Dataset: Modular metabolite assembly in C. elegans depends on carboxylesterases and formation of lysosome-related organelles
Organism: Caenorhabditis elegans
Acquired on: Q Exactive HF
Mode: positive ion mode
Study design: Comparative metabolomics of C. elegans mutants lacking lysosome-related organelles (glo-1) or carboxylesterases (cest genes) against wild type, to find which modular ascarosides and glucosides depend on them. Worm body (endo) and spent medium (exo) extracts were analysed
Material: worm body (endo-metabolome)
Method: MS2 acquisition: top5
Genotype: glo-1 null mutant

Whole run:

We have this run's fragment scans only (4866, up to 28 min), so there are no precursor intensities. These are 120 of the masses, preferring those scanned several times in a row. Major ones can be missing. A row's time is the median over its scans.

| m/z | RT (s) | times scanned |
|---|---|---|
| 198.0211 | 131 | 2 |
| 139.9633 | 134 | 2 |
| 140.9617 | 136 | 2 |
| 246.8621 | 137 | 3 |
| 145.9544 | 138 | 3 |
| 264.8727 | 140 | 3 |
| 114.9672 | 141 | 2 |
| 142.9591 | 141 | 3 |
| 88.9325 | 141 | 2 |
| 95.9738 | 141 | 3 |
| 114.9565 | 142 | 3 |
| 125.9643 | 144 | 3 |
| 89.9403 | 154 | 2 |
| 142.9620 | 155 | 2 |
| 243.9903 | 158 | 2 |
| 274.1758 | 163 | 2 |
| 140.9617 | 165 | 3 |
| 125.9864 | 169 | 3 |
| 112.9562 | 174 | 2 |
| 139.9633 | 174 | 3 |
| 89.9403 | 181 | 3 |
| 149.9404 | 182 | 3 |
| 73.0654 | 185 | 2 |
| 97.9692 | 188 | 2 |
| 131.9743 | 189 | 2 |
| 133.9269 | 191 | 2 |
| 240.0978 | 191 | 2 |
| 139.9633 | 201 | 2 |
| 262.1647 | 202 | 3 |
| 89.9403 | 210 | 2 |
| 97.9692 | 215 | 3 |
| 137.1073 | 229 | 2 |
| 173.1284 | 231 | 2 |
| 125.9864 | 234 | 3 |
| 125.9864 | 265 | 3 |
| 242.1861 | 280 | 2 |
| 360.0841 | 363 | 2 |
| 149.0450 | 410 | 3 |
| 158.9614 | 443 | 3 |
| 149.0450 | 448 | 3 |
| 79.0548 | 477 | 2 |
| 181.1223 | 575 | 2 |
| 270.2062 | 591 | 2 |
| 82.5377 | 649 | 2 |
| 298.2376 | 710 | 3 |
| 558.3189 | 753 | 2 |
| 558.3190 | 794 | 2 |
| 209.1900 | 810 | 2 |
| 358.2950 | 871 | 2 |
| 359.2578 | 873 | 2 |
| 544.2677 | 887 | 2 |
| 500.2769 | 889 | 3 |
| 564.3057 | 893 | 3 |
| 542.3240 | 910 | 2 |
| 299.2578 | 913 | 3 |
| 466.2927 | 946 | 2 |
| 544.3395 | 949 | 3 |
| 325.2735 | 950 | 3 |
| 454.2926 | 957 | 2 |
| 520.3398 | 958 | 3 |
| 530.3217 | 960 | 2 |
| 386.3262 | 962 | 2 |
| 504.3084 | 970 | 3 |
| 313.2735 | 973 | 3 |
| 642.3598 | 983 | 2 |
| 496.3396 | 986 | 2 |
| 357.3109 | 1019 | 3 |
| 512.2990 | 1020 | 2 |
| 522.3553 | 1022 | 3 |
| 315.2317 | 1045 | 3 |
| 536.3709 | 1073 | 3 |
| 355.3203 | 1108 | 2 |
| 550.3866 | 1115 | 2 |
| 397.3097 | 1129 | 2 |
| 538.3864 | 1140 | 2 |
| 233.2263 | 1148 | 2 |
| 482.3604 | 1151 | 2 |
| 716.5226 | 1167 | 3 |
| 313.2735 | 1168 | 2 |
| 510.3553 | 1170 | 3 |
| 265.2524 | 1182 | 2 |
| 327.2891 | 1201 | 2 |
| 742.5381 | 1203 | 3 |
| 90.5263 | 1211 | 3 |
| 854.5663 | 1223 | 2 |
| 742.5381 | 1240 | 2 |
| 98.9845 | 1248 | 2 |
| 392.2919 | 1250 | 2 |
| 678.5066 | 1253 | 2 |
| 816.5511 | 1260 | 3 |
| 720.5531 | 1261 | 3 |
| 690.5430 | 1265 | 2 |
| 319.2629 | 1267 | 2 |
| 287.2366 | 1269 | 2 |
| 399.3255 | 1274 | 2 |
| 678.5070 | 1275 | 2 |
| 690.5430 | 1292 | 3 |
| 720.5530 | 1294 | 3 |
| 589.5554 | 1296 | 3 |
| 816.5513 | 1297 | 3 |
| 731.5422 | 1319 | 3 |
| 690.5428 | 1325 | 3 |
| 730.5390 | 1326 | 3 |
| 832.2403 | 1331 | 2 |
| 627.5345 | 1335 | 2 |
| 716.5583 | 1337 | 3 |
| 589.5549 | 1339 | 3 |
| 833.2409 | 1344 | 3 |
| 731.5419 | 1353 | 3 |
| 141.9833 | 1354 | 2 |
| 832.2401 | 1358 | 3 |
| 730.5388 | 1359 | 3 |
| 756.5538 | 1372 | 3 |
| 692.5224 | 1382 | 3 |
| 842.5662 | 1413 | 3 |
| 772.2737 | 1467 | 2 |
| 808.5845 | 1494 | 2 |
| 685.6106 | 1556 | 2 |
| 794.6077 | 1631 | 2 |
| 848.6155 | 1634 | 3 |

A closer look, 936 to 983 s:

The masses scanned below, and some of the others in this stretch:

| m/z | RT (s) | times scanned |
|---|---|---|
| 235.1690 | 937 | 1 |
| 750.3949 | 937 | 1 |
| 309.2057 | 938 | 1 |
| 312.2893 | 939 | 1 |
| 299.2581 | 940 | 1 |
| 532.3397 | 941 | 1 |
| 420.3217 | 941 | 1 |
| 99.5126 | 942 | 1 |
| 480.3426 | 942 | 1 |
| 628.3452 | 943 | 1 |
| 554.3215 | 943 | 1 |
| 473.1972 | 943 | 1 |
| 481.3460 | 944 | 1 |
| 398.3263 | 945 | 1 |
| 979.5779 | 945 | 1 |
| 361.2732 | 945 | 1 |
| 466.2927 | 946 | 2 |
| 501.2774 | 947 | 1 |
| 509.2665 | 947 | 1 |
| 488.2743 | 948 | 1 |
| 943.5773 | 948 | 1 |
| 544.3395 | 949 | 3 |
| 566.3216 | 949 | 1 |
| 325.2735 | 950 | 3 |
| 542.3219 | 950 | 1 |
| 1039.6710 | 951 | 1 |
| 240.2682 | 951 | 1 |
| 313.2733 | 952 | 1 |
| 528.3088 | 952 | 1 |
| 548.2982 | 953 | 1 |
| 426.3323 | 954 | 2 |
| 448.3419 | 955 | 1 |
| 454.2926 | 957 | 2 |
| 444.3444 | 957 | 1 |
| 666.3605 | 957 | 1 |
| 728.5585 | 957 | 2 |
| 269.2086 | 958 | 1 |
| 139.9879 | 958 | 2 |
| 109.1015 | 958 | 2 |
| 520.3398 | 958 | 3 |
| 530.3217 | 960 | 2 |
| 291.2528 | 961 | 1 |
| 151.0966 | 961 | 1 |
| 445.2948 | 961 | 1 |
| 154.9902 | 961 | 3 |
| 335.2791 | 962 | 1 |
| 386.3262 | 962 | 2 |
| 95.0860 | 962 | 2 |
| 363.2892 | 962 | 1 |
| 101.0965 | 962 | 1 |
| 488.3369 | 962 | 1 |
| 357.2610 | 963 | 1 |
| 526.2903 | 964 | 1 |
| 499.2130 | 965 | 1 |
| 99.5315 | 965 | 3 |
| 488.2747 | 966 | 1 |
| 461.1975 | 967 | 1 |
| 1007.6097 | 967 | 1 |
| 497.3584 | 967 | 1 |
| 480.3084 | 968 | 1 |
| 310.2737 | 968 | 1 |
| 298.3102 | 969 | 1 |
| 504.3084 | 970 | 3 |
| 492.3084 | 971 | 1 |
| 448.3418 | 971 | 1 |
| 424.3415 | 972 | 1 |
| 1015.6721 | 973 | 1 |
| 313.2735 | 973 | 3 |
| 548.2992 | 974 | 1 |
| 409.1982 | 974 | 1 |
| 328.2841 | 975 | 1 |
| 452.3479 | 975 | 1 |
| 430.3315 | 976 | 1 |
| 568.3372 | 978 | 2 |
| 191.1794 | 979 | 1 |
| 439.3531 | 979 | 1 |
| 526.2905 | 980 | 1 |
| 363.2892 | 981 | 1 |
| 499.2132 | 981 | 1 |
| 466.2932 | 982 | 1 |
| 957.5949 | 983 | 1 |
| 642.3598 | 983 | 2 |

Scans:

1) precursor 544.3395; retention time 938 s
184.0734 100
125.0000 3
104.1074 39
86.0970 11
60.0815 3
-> Fragments are those of a lysophosphatidylcholine. Mass fits LPC 20:4, C28H50NO7P, as [M+H]+.
Assigned peaks: 86.0970 = C5H12N+; 104.1074 = C5H14NO+; 184.0734 = C5H15NO4P+

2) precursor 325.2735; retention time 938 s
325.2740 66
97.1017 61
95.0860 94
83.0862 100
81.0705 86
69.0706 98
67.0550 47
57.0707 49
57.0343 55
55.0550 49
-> Likely formula C20H38O4 ([M+H-H2O]+, ion C20H37O3+). Confidence 0.91. Likely class: Glycerolipids.
Assigned peaks: 55.0550 = C4H7+; 57.0343 = C3H5O+; 57.0707 = C4H9+; 67.0550 = C5H7+; 69.0706 = C5H9+; 81.0705 = C6H9+; 83.0862 = C6H11+; 95.0860 = C7H11+; 97.1017 = C7H13+; 325.2740 = C20H37O3+ precursor

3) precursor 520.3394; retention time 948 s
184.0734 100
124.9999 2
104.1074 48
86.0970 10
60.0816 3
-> [M+H]+ of LPC 18:2, C26H50NO7P (rule-based lipid annotation). The chain is known only by its carbons and double bonds.
Assigned peaks: 86.0970 = C5H12N+; 104.1074 = C5H14NO+; 184.0734 = C5H15NO4P+

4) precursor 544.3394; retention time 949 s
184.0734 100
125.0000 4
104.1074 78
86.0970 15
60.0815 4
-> Fragments are those of a lysophosphatidylcholine. Mass fits LPC 20:4, C28H50NO7P, as [M+H]+. The chain is known only by its carbons and double bonds.
Assigned peaks: 60.0815 = C3H10N+; 86.0970 = C5H12N+; 104.1074 = C5H14NO+; 125.0000 = C2H6O4P+; 184.0734 = C5H15NO4P+

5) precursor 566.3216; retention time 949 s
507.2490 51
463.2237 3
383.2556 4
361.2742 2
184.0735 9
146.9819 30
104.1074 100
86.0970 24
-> Appears at about the same time as scan 1, and together they fit one molecule, C28H50NO7P, as [M+H]+ there and [M+Na]+ here. A weak lead: LPC 20:4, C28H50NO7P, [M+Na]+. Confidence 0.54.
Assigned peaks: 86.0970 = C5H12N+; 104.1074 = C5H14NO+; 146.9819 = C2H5NaO4P+; 507.2490 = C25H41NaO7P+

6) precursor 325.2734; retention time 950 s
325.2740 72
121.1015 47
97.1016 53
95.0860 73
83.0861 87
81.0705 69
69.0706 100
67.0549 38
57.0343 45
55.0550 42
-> Likely formula C20H38O4 ([M+H-H2O]+, ion C20H37O3+). Confidence 0.91. Likely class: Glycerolipids.
Assigned peaks: 55.0550 = C4H7+; 57.0343 = C3H5O+; 67.0549 = C5H7+; 69.0706 = C5H9+; 81.0705 = C6H9+; 83.0861 = C6H11+; 95.0860 = C7H11+; 97.1016 = C7H13+; 121.1015 = C9H13+; 325.2740 = C20H37O3+ precursor

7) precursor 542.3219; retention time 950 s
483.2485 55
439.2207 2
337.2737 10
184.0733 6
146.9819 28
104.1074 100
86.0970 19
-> Likely formula C26H50NO7P ([M+Na]+, ion C26H50NNaO7P+). Confidence 0.99. Likely class: Glycerophospholipids.
Assigned peaks: 86.0970 = C5H12N+; 104.1074 = C5H14NO+; 146.9819 = C2H5NaO4P+; 337.2737 = C19H38NaO3+

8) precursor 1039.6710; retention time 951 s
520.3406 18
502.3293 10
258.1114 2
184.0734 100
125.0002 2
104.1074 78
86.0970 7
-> Appears at about the same time as scan 7, and the two masses fit one molecule, C26H50NO7P, as [M+Na]+ there and [2M+H]+ here. The ion is then C52H101N2O14P2+.
Assigned peaks: 86.0970 = C5H12N+; 104.1074 = C5H14NO+; 184.0734 = C5H15NO4P+

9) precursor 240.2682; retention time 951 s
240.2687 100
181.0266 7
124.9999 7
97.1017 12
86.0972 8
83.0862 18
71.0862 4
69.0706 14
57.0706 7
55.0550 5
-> Likely formula C16H33N ([M+H]+, ion C16H34N+). Confidence 0.89.
Chance of each structure for C16H33N [M+H]+: 2-decyl-6-methylpiperidine, CCCCCCCCCCC1CCCC(C)N1: 19%; hexadec-7-en-1-amine, CCCCCCCCC=CCCCCCCN: 9%; not listed: 72%
Assigned peaks: 55.0550 = C4H7+; 57.0706 = C4H9+; 69.0706 = C5H9+; 71.0862 = C5H11+; 83.0862 = C6H11+; 86.0972 = C5H12N+; 97.1017 = C7H13+; 240.2687 = C16H34N+ precursor

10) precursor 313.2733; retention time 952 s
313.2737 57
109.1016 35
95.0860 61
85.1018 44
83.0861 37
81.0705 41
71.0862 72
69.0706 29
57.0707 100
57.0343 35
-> Composition C19H37O3+; not identified further. Confidence 1.00. Likely class: Glycerolipids. Possibly formed in the source.
Assigned peaks: 57.0343 = C3H5O+; 57.0707 = C4H9+; 69.0706 = C5H9+; 71.0862 = C5H11+; 81.0705 = C6H9+; 83.0861 = C6H11+; 85.1018 = C6H13+; 95.0860 = C7H11+; 109.1016 = C8H13+; 313.2737 = C19H37O3+ precursor

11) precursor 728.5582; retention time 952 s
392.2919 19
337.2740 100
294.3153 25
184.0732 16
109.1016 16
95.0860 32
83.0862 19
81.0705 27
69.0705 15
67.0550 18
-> Composition C41H79NO7P+; not identified further. Confidence 1.00. Likely class: Glycerophospholipids.
Assigned peaks: 67.0550 = C5H7+; 69.0705 = C5H9+; 81.0705 = C6H9+; 83.0862 = C6H11+; 95.0860 = C7H11+; 109.1016 = C8H13+; 184.0732 = C5H15NO4P+; 337.2740 = C21H37O3+

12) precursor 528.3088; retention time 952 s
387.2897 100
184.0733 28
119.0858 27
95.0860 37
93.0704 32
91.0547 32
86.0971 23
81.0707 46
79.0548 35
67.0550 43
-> Composition C27H47NO7P+; not identified further. Confidence 0.99. Likely class: Glycerophospholipids.
Assigned peaks: 67.0550 = C5H7+; 79.0548 = C6H7+; 81.0707 = C6H9+; 86.0971 = C5H12N+; 91.0547 = C7H7+; 93.0704 = C7H9+; 95.0860 = C7H11+; 119.0858 = C9H11+; 184.0733 = C5H15NO4P+; 387.2897 = C25H39O3+

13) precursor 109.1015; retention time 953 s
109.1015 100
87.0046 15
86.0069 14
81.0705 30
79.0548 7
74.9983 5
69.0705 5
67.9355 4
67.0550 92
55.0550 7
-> Composition C8H13+; not identified further. Possibly formed in the source. Confidence 1.00.
Assigned peaks: 55.0550 = C4H7+; 67.0550 = C5H7+; 69.0705 = C5H9+; 79.0548 = C6H7+; 81.0705 = C6H9+; 109.1015 = C8H13+ precursor

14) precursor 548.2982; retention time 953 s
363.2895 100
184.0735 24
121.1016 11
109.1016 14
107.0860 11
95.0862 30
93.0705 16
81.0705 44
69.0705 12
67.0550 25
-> Composition C26H47NO9P+; not identified further. Confidence 0.96. Likely class: Glycerophospholipids.
Assigned peaks: 67.0550 = C5H7+; 69.0705 = C5H9+; 81.0705 = C6H9+; 93.0705 = C7H9+; 95.0862 = C7H11+; 107.0860 = C8H11+; 109.1016 = C8H13+; 121.1016 = C9H13+; 184.0735 = C5H15NO4P+

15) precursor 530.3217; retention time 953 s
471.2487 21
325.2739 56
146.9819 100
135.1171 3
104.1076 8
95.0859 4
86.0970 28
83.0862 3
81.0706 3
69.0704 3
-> Lipid LPC 17:1 (C25H50NO7P, [M+Na]+); chains and positions are not fixed. Confidence 0.90.
Assigned peaks: 86.0970 = C5H12N+; 104.1076 = C5H14NO+; 146.9819 = C2H5NaO4P+; 471.2487 = C22H41NaO7P+

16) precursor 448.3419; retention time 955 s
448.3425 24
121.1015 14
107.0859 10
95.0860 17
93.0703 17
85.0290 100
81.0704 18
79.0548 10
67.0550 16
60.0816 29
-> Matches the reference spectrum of CAR 20:4: C27H45NO4, ion [M+H]+. (acylcarnitine).
Assigned peaks: 60.0816 = C3H10N+; 67.0550 = C5H7+; 79.0548 = C6H7+; 81.0704 = C6H9+; 85.0290 = C4H5O2+; 93.0703 = C7H9+; 95.0860 = C7H11+; 107.0859 = C8H11+; 121.1015 = C9H13+; 448.3425 = C27H46NO4+ precursor

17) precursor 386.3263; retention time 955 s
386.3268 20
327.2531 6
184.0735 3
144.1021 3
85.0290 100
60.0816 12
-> Lipid: CAR 15:0 (C22H43NO4, [M+H]+).
Assigned peaks: 60.0816 = C3H10N+; 85.0290 = C4H5O2+; 386.3268 = C22H44NO4+ precursor

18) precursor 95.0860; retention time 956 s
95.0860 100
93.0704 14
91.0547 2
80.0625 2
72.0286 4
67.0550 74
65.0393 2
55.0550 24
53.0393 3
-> Composition C7H11+; not identified further. Confidence 1.00.
Chance of each structure for C7H12O [M+H-H2O]+: 2E,4Z-Heptadien-1-ol, CCC=CC=CCO: 13%; not listed: 87%
Assigned peaks: 53.0393 = C4H5+; 55.0550 = C4H7+; 67.0550 = C5H7+; 95.0860 = C7H11+ precursor

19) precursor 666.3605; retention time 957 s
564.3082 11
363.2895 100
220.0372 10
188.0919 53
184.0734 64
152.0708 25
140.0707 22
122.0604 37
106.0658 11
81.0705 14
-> Low-mass fragments fit 152.0708 C8H10NO2+, 140.0707 C7H10NO2+, 122.0604 C7H8NO+, 106.0658 C7H8N+, 81.0705 C6H9+.

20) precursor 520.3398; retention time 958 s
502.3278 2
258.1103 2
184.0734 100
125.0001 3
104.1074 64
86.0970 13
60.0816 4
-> lysophosphatidylcholine; LPC 18:2; C26H50NO7P; [M+H]+. The chain is known only by its carbons and double bonds.
Assigned peaks: 86.0970 = C5H12N+; 104.1074 = C5H14NO+; 184.0734 = C5H15NO4P+

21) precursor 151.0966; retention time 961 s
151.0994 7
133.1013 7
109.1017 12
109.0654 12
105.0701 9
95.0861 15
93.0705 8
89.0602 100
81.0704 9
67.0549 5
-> [M+H]+ of C6H14O4, probably Triethylene glycol, OCCOCCOCCO. Confidence 0.77. Likely class: Organooxygen compounds.
Chance of each structure for C6H14O4 [M+H]+: Triethylene glycol, OCCOCCOCCO: 77%; not listed: 23%
Assigned peaks: 67.0549 = C5H7+; 89.0602 = C4H9O2+

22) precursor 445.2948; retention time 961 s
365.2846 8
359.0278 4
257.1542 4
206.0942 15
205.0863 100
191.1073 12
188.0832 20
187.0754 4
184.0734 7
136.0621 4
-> Best ion formula, uncertain: C27H41O5+. Confidence 0.87.
Assigned peaks: 188.0832 = C12H12O2+•; 191.1073 = C12H15O2+; 205.0863 = C12H13O3+; 206.0942 = C12H14O3+•; 257.1542 = C17H21O2+; 365.2846 = C26H37O+

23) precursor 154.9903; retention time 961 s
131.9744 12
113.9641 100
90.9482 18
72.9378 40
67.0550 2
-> Reads as inorganic or metal-containing ion. Confidence 0.80.

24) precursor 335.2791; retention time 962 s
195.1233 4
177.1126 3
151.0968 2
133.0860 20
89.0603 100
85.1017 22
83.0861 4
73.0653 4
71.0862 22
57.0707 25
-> Tentatively 2-[2-[2-(2-decoxyethoxy)ethoxy]ethoxy]ethanol, CCCCCCCCCCOCCOCCOCCOCCO or a related isomer (C18H38O5, [M+H]+). Confidence 0.53. Likely class: Organooxygen compounds.
Chance of each structure for C18H38O5 [M+H]+: 2-[2-[2-(2-decoxyethoxy)ethoxy]ethoxy]ethanol, CCCCCCCCCCOCCOCCOCCOCCO: 48%; not listed: 52%
Assigned peaks: 57.0707 = C4H9+; 71.0862 = C5H11+; 85.1017 = C6H13+

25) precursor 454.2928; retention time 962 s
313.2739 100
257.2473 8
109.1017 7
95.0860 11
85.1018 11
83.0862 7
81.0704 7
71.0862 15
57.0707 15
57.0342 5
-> [M+H]+ of LPE 16:0, C21H44NO7P (rule-based lipid annotation).
Assigned peaks: 57.0342 = C3H5O+; 57.0707 = C4H9+; 71.0862 = C5H11+; 81.0704 = C6H9+; 83.0862 = C6H11+; 85.1018 = C6H13+; 95.0860 = C7H11+; 109.1017 = C8H13+

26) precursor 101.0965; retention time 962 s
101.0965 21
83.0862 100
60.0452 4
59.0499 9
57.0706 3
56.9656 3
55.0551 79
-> Likely formula C6H12O ([M+H]+, ion C6H13O+). Confidence 0.89.
Chance of each structure for C6H12O [M+H]+: Ethyl isopropyl ketone, CCC(=O)C(C)C: 12%; Methyl isobutyl ketone, CC(=O)CC(C)C: 3%; not listed: 85%
Assigned peaks: 55.0551 = C4H7+; 59.0499 = C3H7O+; 83.0862 = C6H11+; 101.0965 = C6H13O+ precursor

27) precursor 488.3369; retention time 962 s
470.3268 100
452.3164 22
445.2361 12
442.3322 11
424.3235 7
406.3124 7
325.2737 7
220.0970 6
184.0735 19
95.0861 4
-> Best ion formula, uncertain: C29H46NO5+. Confidence 0.86.
Assigned peaks: 220.0970 = C12H14NO3+; 406.3124 = C28H40NO+; 424.3235 = C28H42NO2+; 442.3322 = C28H44NO3+; 452.3164 = C29H42NO3+; 470.3268 = C29H44NO4+

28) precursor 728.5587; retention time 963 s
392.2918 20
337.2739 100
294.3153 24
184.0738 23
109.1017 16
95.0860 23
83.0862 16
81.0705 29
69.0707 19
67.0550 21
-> Composition C41H79NO7P+; not identified further. Confidence 1.00.
Assigned peaks: 67.0550 = C5H7+; 69.0707 = C5H9+; 81.0705 = C6H9+; 83.0862 = C6H11+; 95.0860 = C7H11+; 109.1017 = C8H13+; 184.0738 = C5H15NO4P+

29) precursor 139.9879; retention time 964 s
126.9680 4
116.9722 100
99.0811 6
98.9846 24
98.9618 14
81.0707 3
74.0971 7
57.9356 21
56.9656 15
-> Reads as inorganic or metal-containing ion. Confidence 0.80.

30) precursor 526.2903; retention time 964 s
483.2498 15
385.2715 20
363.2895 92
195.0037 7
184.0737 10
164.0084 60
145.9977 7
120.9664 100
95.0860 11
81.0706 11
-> Composition C25H46NNaO7P+; not identified further. Confidence 0.97.
Assigned peaks: 81.0706 = C6H9+; 95.0860 = C7H11+; 145.9977 = C2H6NNaO3P+; 164.0084 = C2H8NNaO4P+; 195.0037 = C3H9NaO6P+; 363.2895 = C21H40NaO3+; 483.2498 = C23H41NaO7P+

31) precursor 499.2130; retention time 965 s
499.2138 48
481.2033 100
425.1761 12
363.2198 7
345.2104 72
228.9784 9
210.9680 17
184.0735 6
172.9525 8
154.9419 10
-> Tentative formulas, best first: C26H36NaO6S+, score 0.11.

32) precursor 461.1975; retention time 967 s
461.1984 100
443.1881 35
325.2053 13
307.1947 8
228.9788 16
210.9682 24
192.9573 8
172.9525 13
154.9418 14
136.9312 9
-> Losses from the precursor: H2O to 443.1881.

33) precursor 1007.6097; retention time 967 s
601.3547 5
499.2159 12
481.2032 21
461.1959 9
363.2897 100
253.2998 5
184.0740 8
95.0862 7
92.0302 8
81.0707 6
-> Likely the lipid LPE 20:3 (C25H46NO7P, [2M+H]+). Another ion of the same compound would help confirm this. Confidence 0.85.
Assigned peaks: 81.0707 = C6H9+; 95.0862 = C7H11+; 184.0740 = C5H15NO4P+; 363.2897 = C23H39O3+; 461.1959 = C21H34O9P+

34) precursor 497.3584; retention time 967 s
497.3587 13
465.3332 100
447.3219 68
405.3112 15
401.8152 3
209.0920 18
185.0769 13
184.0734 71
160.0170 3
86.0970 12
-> Losses from the precursor: CH4O to 465.3332. Low-mass fragments fit 86.0970 C5H12N+.

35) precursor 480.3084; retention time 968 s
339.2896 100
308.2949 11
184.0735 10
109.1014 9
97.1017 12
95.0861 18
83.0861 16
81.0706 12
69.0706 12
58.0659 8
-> Composition C23H47NO7P+; not identified further.

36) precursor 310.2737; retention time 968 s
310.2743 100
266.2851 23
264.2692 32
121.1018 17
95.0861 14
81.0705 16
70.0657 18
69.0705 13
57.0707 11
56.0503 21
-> Composition C19H36NO2+; not identified further. Confidence 1.00.
Assigned peaks: 56.0503 = C3H6N+; 57.0707 = C4H9+; 69.0705 = C5H9+; 70.0657 = C4H8N+; 81.0705 = C6H9+; 95.0861 = C7H11+; 121.1018 = C9H13+; 264.2692 = C18H34N+; 266.2851 = C18H36N+; 310.2743 = C19H36NO2+ precursor

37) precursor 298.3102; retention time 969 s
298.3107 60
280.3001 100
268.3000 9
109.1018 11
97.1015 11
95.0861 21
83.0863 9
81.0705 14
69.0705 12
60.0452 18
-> Composition C19H40NO+; not identified further. Confidence 1.00.
Assigned peaks: 60.0452 = C2H6NO+; 69.0705 = C5H9+; 81.0705 = C6H9+; 83.0863 = C6H11+; 95.0861 = C7H11+; 97.1015 = C7H13+; 109.1018 = C8H13+; 280.3001 = C19H38N+; 298.3107 = C19H40NO+ precursor

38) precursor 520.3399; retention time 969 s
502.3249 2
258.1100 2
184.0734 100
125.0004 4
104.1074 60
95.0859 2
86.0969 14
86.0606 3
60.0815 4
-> LPC 18:2, C26H50NO7P, [M+H]+; lysophosphatidylcholine by its class-specific fragments.
Assigned peaks: 86.0969 = C5H12N+; 104.1074 = C5H14NO+; 125.0004 = C2H6O4P+; 184.0734 = C5H15NO4P+

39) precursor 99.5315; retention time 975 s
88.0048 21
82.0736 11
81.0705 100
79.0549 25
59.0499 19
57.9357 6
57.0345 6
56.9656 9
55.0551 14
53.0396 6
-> No annotation.

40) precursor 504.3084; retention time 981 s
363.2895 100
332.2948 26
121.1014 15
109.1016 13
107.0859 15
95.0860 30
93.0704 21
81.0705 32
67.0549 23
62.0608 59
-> This mass peaks at the same time as that of scan 33, and the two masses fit one molecule, C25H46NO7P, as [2M+H]+ there and [M+H]+ here. LPE 20:3, C25H46NO7P, [M+H]+; lysophosphatidylethanolamine by its class-specific fragments.
Assigned peaks: 62.0608 = C2H8NO+; 67.0549 = C5H7+; 81.0705 = C6H9+; 93.0704 = C7H9+; 95.0860 = C7H11+; 107.0859 = C8H11+; 109.1016 = C8H13+; 121.1014 = C9H13+

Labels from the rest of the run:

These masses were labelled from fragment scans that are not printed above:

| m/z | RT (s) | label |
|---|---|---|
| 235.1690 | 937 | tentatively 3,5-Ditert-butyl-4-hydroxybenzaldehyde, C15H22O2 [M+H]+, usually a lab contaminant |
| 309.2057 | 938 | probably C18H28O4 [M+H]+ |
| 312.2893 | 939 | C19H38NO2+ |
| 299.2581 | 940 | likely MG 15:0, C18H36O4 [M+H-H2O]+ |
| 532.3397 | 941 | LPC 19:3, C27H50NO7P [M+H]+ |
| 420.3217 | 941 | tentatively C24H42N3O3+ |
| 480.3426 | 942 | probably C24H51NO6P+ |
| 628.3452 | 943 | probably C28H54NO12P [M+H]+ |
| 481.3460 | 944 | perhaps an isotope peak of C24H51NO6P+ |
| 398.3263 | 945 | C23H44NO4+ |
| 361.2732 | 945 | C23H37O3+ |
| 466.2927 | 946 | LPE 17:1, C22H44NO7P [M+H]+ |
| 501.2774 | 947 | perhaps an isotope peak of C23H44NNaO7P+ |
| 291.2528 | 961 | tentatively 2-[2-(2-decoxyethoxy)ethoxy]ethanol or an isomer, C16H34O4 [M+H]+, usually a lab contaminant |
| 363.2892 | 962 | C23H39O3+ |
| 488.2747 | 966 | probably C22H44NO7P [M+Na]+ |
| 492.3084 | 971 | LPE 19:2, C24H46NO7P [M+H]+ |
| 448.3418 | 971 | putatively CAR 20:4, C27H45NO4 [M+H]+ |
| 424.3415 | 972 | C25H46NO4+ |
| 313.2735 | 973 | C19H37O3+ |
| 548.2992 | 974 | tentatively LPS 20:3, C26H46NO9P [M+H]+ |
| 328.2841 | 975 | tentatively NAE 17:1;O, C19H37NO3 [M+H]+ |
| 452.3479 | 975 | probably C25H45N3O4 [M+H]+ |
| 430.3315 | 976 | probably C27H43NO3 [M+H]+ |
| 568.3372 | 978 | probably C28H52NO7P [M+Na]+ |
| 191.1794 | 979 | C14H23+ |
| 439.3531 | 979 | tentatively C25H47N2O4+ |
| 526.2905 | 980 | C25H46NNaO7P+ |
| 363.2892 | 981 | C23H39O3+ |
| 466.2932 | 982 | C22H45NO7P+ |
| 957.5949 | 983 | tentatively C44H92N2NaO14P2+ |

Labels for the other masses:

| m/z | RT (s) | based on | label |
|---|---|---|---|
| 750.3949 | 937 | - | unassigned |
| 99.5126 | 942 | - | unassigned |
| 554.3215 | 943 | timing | probably [M+Na]+ of the molecule that gives 532.3397 (LPC 19:3) |
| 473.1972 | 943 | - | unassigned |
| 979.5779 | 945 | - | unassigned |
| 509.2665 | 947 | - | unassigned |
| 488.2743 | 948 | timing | probably [M+Na]+ of the molecule that gives 466.2927 (LPE 17:1) |
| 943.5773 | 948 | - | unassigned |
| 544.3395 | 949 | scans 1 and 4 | LPC 20:4, C28H50NO7P [M+H]+ |
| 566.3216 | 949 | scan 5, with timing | probably [M+Na]+ of the molecule that gives 544.3395 (LPC 20:4) |
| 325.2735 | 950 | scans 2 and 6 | probably C20H38O4 [M+H-H2O]+ |
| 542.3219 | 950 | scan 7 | probably C26H50NO7P [M+Na]+ |
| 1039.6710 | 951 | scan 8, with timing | probably [2M+H]+ of the molecule that gives 542.3219 (C26H50NO7P) |
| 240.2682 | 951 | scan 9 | probably C16H33N [M+H]+ |
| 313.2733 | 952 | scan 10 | C19H37O3+ |
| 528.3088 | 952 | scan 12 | C27H47NO7P+ |
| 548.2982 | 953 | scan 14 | C26H47NO9P+ |
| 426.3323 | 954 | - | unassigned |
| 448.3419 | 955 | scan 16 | putatively CAR 20:4, C27H45NO4 [M+H]+ |
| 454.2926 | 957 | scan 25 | LPE 16:0, C21H44NO7P [M+H]+ |
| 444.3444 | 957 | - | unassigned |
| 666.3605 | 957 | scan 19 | unassigned |
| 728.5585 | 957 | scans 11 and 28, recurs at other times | C41H79NO7P+ (perhaps background, or a peak's tail) |
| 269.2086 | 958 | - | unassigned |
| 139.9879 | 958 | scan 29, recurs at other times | probably an inorganic or metal-containing ion (perhaps background, or a peak's tail) |
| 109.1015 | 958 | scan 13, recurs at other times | C8H13+ (perhaps background, or a peak's tail) |
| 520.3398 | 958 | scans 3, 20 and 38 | LPC 18:2, C26H50NO7P [M+H]+ |
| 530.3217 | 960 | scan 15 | LPC 17:1, C25H50NO7P [M+Na]+ |
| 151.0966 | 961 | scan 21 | likely Triethylene glycol, C6H14O4 [M+H]+, usually a lab contaminant |
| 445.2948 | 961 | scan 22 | tentatively C27H41O5+ |
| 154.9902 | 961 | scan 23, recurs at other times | probably an inorganic or metal-containing ion (perhaps background, or a peak's tail) |
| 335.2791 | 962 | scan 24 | tentatively 2-[2-[2-(2-decoxyethoxy)ethoxy]ethoxy]ethanol or an isomer, C18H38O5 [M+H]+, usually a lab contaminant |
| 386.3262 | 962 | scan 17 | CAR 15:0, C22H43NO4 [M+H]+ |
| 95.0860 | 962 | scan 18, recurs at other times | C7H11+ (perhaps background, or a peak's tail) |
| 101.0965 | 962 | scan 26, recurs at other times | probably C6H12O [M+H]+ (perhaps background, or a peak's tail) |
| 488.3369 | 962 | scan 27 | tentatively C29H46NO5+ |
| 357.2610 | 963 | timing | probably [M+Na]+ of the molecule that gives 335.2791 (C18H38O5), usually a lab contaminant |
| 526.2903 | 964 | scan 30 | C25H46NNaO7P+ |
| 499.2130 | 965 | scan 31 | unassigned |
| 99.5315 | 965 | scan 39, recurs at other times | unassigned (perhaps background, or a peak's tail) |
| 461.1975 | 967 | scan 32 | unassigned |
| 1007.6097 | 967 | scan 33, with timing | probably [2M+H]+ of the molecule that gives 504.3084 (LPE 20:3) |
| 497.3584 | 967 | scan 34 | unassigned |
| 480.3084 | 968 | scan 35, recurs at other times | probably C23H47NO7P+ (perhaps background, or a peak's tail) |
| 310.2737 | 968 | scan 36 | C19H36NO2+ |
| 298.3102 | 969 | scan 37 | C19H40NO+ |
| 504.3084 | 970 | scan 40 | LPE 20:3, C25H46NO7P [M+H]+ |
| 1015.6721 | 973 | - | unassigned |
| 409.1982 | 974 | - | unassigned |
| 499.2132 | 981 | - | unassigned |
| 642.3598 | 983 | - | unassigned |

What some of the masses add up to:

- At 941 s, 2 masses probably come from one molecule, LPC 19:3 (C27H50NO7P): 532.3397 [M+H]+ and 554.3215 [M+Na]+.
- At 946 s, 2 masses probably come from one molecule, LPE 17:1 (C22H44NO7P): 466.2927 [M+H]+ and 488.2743 [M+Na]+.
- At 949 s, 2 masses probably come from one molecule, LPC 20:4 (C28H50NO7P): 544.3395 [M+H]+ and 566.3216 [M+Na]+.
- At 950 s, 2 masses probably come from one molecule, C26H50NO7P: 542.3219 [M+Na]+ and 1039.6710 [2M+H]+.
- At 962 s, 2 masses probably come from one molecule, tentatively 2-[2-[2-(2-decoxyethoxy)ethoxy]ethoxy]ethanol or an isomer (C18H38O5), usually a lab contaminant: 335.2791 [M+H]+ and 357.2610 [M+Na]+.
- At 970 s, 2 masses probably come from one molecule, LPE 20:3 (C25H46NO7P): 504.3084 [M+H]+ and 1007.6097 [2M+H]+.